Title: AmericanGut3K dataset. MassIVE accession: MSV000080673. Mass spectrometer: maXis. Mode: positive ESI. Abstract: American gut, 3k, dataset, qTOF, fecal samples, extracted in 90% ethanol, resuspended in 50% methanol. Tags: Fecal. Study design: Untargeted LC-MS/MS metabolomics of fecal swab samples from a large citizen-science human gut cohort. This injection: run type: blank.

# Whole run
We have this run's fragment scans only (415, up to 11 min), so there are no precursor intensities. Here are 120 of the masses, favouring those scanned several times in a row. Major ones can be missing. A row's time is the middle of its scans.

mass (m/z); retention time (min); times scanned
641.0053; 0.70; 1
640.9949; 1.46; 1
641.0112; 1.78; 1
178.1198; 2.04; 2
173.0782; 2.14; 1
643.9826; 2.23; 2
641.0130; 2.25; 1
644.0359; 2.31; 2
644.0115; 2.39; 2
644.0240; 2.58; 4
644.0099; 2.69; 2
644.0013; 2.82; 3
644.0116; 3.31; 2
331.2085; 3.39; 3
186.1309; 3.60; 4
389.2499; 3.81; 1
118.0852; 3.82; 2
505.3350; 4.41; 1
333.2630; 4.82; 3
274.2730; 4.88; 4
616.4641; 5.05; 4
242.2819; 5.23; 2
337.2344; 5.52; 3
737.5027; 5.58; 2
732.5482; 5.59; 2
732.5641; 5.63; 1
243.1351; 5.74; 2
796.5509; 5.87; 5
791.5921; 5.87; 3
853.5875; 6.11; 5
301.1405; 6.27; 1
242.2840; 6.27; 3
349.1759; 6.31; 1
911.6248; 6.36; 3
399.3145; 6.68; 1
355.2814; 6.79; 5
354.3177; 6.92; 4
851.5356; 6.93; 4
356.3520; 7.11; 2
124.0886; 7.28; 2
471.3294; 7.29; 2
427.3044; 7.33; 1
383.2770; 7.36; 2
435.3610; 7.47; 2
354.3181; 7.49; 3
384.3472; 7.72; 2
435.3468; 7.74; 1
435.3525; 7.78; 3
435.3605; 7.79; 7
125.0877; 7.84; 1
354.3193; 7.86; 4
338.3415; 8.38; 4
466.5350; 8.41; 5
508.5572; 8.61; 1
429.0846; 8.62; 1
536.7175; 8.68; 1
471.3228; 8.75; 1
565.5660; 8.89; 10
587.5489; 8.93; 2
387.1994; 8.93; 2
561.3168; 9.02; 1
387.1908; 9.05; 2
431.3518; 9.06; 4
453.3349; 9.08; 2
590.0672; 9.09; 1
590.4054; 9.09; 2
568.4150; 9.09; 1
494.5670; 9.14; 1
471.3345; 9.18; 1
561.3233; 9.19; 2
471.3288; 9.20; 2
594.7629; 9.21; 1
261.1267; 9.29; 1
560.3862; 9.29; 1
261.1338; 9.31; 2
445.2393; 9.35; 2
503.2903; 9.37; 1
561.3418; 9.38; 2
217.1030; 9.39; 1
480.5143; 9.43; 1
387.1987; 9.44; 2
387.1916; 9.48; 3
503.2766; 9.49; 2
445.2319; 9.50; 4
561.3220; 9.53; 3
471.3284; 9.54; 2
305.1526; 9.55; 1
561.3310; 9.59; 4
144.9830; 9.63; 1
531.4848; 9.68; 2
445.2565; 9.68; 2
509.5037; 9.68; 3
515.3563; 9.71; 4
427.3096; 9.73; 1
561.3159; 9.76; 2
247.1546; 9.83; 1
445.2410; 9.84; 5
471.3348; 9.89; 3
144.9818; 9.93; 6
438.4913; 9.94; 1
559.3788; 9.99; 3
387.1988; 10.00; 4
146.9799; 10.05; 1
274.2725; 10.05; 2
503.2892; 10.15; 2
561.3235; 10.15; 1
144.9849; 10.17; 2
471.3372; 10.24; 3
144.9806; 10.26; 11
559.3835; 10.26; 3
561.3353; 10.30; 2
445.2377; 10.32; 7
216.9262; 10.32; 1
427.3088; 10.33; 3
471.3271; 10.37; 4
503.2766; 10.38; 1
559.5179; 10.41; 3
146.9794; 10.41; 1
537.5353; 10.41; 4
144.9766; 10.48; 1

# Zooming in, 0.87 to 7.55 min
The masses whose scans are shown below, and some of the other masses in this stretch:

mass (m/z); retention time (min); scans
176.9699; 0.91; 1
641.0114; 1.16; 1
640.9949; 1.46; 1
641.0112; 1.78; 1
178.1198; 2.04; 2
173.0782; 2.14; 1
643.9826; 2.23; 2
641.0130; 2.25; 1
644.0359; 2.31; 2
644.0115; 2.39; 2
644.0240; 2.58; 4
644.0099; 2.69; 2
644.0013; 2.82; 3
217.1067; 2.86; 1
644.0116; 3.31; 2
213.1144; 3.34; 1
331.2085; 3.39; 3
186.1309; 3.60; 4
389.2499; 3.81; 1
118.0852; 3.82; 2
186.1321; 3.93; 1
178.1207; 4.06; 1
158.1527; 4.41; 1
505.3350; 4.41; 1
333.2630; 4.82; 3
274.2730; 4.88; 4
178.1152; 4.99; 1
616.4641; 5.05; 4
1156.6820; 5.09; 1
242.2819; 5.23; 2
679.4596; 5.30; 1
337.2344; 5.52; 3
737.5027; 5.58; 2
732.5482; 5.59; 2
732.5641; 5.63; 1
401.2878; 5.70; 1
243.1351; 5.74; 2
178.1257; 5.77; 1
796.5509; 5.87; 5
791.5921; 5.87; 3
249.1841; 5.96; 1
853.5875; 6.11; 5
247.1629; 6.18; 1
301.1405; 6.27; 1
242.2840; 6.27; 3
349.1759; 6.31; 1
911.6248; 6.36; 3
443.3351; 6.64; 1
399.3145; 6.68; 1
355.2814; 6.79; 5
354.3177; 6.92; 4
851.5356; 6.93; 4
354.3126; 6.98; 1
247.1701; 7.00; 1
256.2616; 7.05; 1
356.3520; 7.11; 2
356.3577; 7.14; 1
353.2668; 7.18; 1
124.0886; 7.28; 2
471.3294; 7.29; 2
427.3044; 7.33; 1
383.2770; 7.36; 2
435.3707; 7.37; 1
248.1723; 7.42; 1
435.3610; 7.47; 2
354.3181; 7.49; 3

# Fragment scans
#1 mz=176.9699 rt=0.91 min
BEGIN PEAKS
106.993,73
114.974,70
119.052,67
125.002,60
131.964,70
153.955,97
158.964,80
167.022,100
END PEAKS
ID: Best ion formula, uncertain: CH7O6P2+. This scan alone may not settle the call. Some main peaks are unassigned, so the spectrum may be mixed.

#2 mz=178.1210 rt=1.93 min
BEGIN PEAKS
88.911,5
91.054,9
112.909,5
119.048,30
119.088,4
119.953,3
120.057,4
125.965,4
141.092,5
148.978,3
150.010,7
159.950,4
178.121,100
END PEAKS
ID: Best ion formula, uncertain: C9H17NNaO+. This scan alone may not settle the call.

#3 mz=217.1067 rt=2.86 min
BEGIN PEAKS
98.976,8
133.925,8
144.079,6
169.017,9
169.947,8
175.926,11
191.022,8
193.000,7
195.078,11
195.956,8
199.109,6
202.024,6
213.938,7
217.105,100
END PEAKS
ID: The ion is C10H17O5+. This scan alone may not settle the call.

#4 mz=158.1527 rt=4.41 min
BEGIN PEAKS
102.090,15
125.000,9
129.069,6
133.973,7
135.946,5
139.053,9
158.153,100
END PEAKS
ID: The ion is C9H20NO+. This scan alone may not settle the call.

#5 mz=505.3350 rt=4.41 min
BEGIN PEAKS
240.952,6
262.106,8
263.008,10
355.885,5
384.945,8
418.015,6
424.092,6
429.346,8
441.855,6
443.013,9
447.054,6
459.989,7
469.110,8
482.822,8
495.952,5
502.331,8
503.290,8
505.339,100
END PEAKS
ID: Best ion formula, uncertain: C26H49O9+. This scan alone may not settle the call.

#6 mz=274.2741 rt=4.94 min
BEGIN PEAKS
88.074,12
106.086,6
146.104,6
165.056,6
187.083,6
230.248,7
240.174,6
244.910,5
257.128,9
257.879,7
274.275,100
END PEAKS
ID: The ion is C16H36NO2+.

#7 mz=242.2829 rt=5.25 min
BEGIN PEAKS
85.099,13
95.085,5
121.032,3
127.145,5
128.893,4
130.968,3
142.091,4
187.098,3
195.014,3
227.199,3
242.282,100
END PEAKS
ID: The ion is C16H36N+. This scan alone may not settle the call.

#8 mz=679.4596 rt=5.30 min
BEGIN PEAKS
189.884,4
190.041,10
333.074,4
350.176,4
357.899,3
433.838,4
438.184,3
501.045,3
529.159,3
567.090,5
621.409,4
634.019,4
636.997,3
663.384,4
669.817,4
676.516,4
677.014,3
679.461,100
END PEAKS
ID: The ion is C33H68NaO12+. This ion alone may not settle the call.

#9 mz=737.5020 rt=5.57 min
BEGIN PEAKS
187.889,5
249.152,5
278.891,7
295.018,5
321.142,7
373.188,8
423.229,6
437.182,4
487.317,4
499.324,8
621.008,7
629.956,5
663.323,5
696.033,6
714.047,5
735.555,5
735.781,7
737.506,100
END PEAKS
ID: Best ion formula, uncertain: C36H74NaO13+. This ion alone may not settle the call.

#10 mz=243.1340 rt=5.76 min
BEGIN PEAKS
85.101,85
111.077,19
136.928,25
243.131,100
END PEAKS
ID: Best ion formula, uncertain: C11H19N2O4+.
Possible structures for C11H18N2O4 [M+H]+ (probability):
- CC(NC(=O)C1CC(C(=O)O)=NO1)C(C)(C)C, p=0.10
- none of these, p=0.90
Peaks:
- 85.101 C6H13+ loss of C5H6N2O4
- 243.131 C11H19N2O4+ precursor

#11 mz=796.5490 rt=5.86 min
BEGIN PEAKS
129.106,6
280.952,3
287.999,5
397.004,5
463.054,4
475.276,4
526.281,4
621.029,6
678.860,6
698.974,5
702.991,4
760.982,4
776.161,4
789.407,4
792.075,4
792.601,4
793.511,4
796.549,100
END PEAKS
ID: Best ion formula, uncertain: C42H80NNaO9P+. This ion alone may not settle the call.

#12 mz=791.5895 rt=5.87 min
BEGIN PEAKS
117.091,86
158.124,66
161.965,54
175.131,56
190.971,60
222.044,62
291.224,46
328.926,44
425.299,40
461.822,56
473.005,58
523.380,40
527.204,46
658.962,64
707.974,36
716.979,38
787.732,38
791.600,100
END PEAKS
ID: Best ion formula, uncertain: C42H84N2O9P+. This scan alone may not settle the call.

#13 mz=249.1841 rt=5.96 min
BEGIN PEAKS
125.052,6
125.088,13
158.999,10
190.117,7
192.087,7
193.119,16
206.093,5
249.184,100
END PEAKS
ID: The ion is C16H25O2+. This scan alone may not settle the call.

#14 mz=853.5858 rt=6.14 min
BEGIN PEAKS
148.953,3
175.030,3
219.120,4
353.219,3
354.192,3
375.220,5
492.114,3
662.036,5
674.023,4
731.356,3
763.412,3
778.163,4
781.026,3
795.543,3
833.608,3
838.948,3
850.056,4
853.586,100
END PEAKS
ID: Best ion formula, uncertain: C42H86NaO15+. This ion alone may not settle the call.

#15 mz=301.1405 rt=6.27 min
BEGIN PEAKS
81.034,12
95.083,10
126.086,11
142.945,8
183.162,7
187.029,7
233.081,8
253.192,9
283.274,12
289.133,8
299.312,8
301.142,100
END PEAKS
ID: Best ion formula, uncertain: C16H22NaO4+. This scan alone may not settle the call.

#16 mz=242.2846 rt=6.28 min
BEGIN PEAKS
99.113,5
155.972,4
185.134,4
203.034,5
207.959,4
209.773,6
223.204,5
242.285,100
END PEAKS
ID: Best ion formula, uncertain: C16H36N+.

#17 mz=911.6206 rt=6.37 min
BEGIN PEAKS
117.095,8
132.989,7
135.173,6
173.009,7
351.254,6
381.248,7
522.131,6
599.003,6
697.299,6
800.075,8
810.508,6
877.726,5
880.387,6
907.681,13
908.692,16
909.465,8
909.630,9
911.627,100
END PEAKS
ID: Best ion formula, uncertain: C45H92NaO16+. This ion alone may not settle the call.

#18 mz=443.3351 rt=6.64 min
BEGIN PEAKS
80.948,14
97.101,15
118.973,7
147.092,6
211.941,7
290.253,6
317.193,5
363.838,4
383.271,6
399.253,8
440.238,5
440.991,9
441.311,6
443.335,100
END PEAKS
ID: Best ion formula, uncertain: C23H48NaO6+. This ion alone may not settle the call.

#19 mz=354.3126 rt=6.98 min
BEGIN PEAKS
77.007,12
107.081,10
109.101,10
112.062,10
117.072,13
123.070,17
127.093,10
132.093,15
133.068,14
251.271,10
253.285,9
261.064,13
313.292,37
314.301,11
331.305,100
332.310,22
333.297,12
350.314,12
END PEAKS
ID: Low-mass fragments fit 109.101 C8H13+, 107.081 C3H11N2O2+.

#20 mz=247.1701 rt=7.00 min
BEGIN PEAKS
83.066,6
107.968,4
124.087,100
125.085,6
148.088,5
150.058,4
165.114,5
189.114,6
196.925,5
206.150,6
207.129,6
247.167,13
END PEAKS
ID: Best ion formula, uncertain: C16H23O2+. This scan alone may not settle the call. Some main peaks are unassigned, so the spectrum may be mixed.

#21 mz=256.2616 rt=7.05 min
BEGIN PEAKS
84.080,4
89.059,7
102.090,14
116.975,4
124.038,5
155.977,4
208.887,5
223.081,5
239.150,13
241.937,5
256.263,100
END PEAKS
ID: The ion is C16H34NO+. This scan alone may not settle the call.

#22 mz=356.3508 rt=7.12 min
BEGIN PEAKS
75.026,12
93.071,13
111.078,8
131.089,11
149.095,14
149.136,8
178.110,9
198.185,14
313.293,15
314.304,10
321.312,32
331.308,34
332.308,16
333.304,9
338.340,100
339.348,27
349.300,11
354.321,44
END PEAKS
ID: Best ion formula, uncertain: C22H46NO2+.
Possible structures for C22H45NO2 [M+H]+ (probability):
- N-butyl-12-hydroxyoctadecanamide, CCCCCCC(O)CCCCCCCCCCC(=O)NCCCC, p=0.05
- none of these, p=0.95
Peaks:
- 198.185 C12H24NO+ loss of C10H22O
- 314.304 C19H40NO2+ loss of C3H6
- 321.312 C22H41O+ loss of H2O + NH3
- 338.340 C22H44NO+ loss of H2O

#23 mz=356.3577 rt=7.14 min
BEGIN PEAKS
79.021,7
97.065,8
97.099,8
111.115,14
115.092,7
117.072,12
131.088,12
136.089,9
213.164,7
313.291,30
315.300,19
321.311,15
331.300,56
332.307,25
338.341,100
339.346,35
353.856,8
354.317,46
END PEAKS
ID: Low-mass fragments fit 97.065 C6H9O+.

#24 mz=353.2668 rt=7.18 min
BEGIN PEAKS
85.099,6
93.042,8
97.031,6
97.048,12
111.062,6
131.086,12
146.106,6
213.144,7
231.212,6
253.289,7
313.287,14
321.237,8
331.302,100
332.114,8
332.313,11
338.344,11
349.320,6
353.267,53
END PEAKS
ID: The ion is C19H38NaO4+. This ion alone may not settle the call. Some main peaks are unassigned, so the spectrum may be mixed.

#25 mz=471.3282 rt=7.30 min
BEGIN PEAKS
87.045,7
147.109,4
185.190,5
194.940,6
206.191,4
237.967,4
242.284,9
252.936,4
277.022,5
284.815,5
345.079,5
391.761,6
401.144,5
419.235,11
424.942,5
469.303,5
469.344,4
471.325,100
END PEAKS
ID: Best ion formula, uncertain: C24H48NaO7+. This ion alone may not settle the call.

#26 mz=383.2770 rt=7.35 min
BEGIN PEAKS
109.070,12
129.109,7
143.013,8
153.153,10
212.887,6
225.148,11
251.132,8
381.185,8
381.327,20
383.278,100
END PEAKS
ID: Best ion formula, uncertain: C22H39O5+. This scan alone may not settle the call.

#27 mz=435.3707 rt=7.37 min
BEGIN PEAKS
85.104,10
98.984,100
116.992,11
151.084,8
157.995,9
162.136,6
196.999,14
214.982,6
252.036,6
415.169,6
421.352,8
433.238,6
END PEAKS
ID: Best ion formula, uncertain: C24H51O6+. This scan alone may not settle the call. Some main peaks are unassigned, so the spectrum may be mixed.

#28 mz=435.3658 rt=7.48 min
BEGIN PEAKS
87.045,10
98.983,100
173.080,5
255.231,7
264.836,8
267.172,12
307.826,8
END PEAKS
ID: Best ion formula, uncertain: C24H51O6+. This scan alone may not settle the call. Some main peaks are unassigned, so the spectrum may be mixed.

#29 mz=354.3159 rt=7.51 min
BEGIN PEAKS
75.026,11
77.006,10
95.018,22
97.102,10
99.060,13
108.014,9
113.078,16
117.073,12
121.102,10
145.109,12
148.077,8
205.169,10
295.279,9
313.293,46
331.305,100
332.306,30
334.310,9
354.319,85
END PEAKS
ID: Low-mass fragments fit 121.102 C9H13+, 97.102 C7H13+.

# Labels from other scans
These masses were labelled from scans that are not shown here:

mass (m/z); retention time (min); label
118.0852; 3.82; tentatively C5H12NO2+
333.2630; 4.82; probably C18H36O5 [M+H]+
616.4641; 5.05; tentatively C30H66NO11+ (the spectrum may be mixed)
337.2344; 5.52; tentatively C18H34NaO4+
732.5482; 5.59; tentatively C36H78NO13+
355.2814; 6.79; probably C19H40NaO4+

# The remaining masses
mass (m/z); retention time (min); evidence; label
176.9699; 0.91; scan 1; tentatively CH7O6P2+ (the spectrum may be mixed)
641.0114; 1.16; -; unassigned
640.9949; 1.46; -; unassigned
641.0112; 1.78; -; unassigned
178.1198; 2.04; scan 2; tentatively C9H17NNaO+
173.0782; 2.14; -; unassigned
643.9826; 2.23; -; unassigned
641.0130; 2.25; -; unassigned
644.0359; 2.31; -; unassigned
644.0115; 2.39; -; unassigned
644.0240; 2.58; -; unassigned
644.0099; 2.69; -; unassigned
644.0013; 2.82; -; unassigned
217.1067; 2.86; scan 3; probably C10H17O5+
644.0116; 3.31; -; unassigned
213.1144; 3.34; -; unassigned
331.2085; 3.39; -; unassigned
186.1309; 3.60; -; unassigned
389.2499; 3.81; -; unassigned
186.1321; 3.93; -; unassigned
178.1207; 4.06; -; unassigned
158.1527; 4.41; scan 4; probably C9H20NO+
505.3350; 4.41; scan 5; tentatively C26H49O9+
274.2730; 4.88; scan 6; probably C16H36NO2+
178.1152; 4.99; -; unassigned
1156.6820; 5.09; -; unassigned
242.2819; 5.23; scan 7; probably C16H36N+
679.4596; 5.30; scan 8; probably C33H68NaO12+
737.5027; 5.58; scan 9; tentatively C36H74NaO13+
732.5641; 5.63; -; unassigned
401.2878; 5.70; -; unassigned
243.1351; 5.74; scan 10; tentatively C11H19N2O4+
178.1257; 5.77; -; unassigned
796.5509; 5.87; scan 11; tentatively C42H80NNaO9P+
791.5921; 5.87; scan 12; tentatively C42H84N2O9P+
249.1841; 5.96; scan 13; probably C16H25O2+
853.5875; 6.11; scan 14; tentatively C42H86NaO15+
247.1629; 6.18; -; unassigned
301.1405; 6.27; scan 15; tentatively C16H22NaO4+
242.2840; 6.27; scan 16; tentatively C16H36N+
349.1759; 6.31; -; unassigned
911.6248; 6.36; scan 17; tentatively C45H92NaO16+
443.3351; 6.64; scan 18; tentatively C23H48NaO6+
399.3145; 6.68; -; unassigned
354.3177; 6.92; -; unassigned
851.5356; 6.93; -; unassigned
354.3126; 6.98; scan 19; unassigned
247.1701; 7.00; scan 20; tentatively C16H23O2+ (the spectrum may be mixed)
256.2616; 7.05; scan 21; probably C16H34NO+
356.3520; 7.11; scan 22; tentatively C22H46NO2+
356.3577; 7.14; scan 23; unassigned
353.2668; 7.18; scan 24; probably C19H38NaO4+ (the spectrum may be mixed)
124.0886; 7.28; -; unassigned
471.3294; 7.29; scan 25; tentatively C24H48NaO7+
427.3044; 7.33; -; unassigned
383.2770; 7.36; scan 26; tentatively C22H39O5+
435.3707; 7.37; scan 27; tentatively C24H51O6+ (the spectrum may be mixed)
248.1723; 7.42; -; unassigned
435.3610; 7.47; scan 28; tentatively C24H51O6+ (the spectrum may be mixed)
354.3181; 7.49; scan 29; unassigned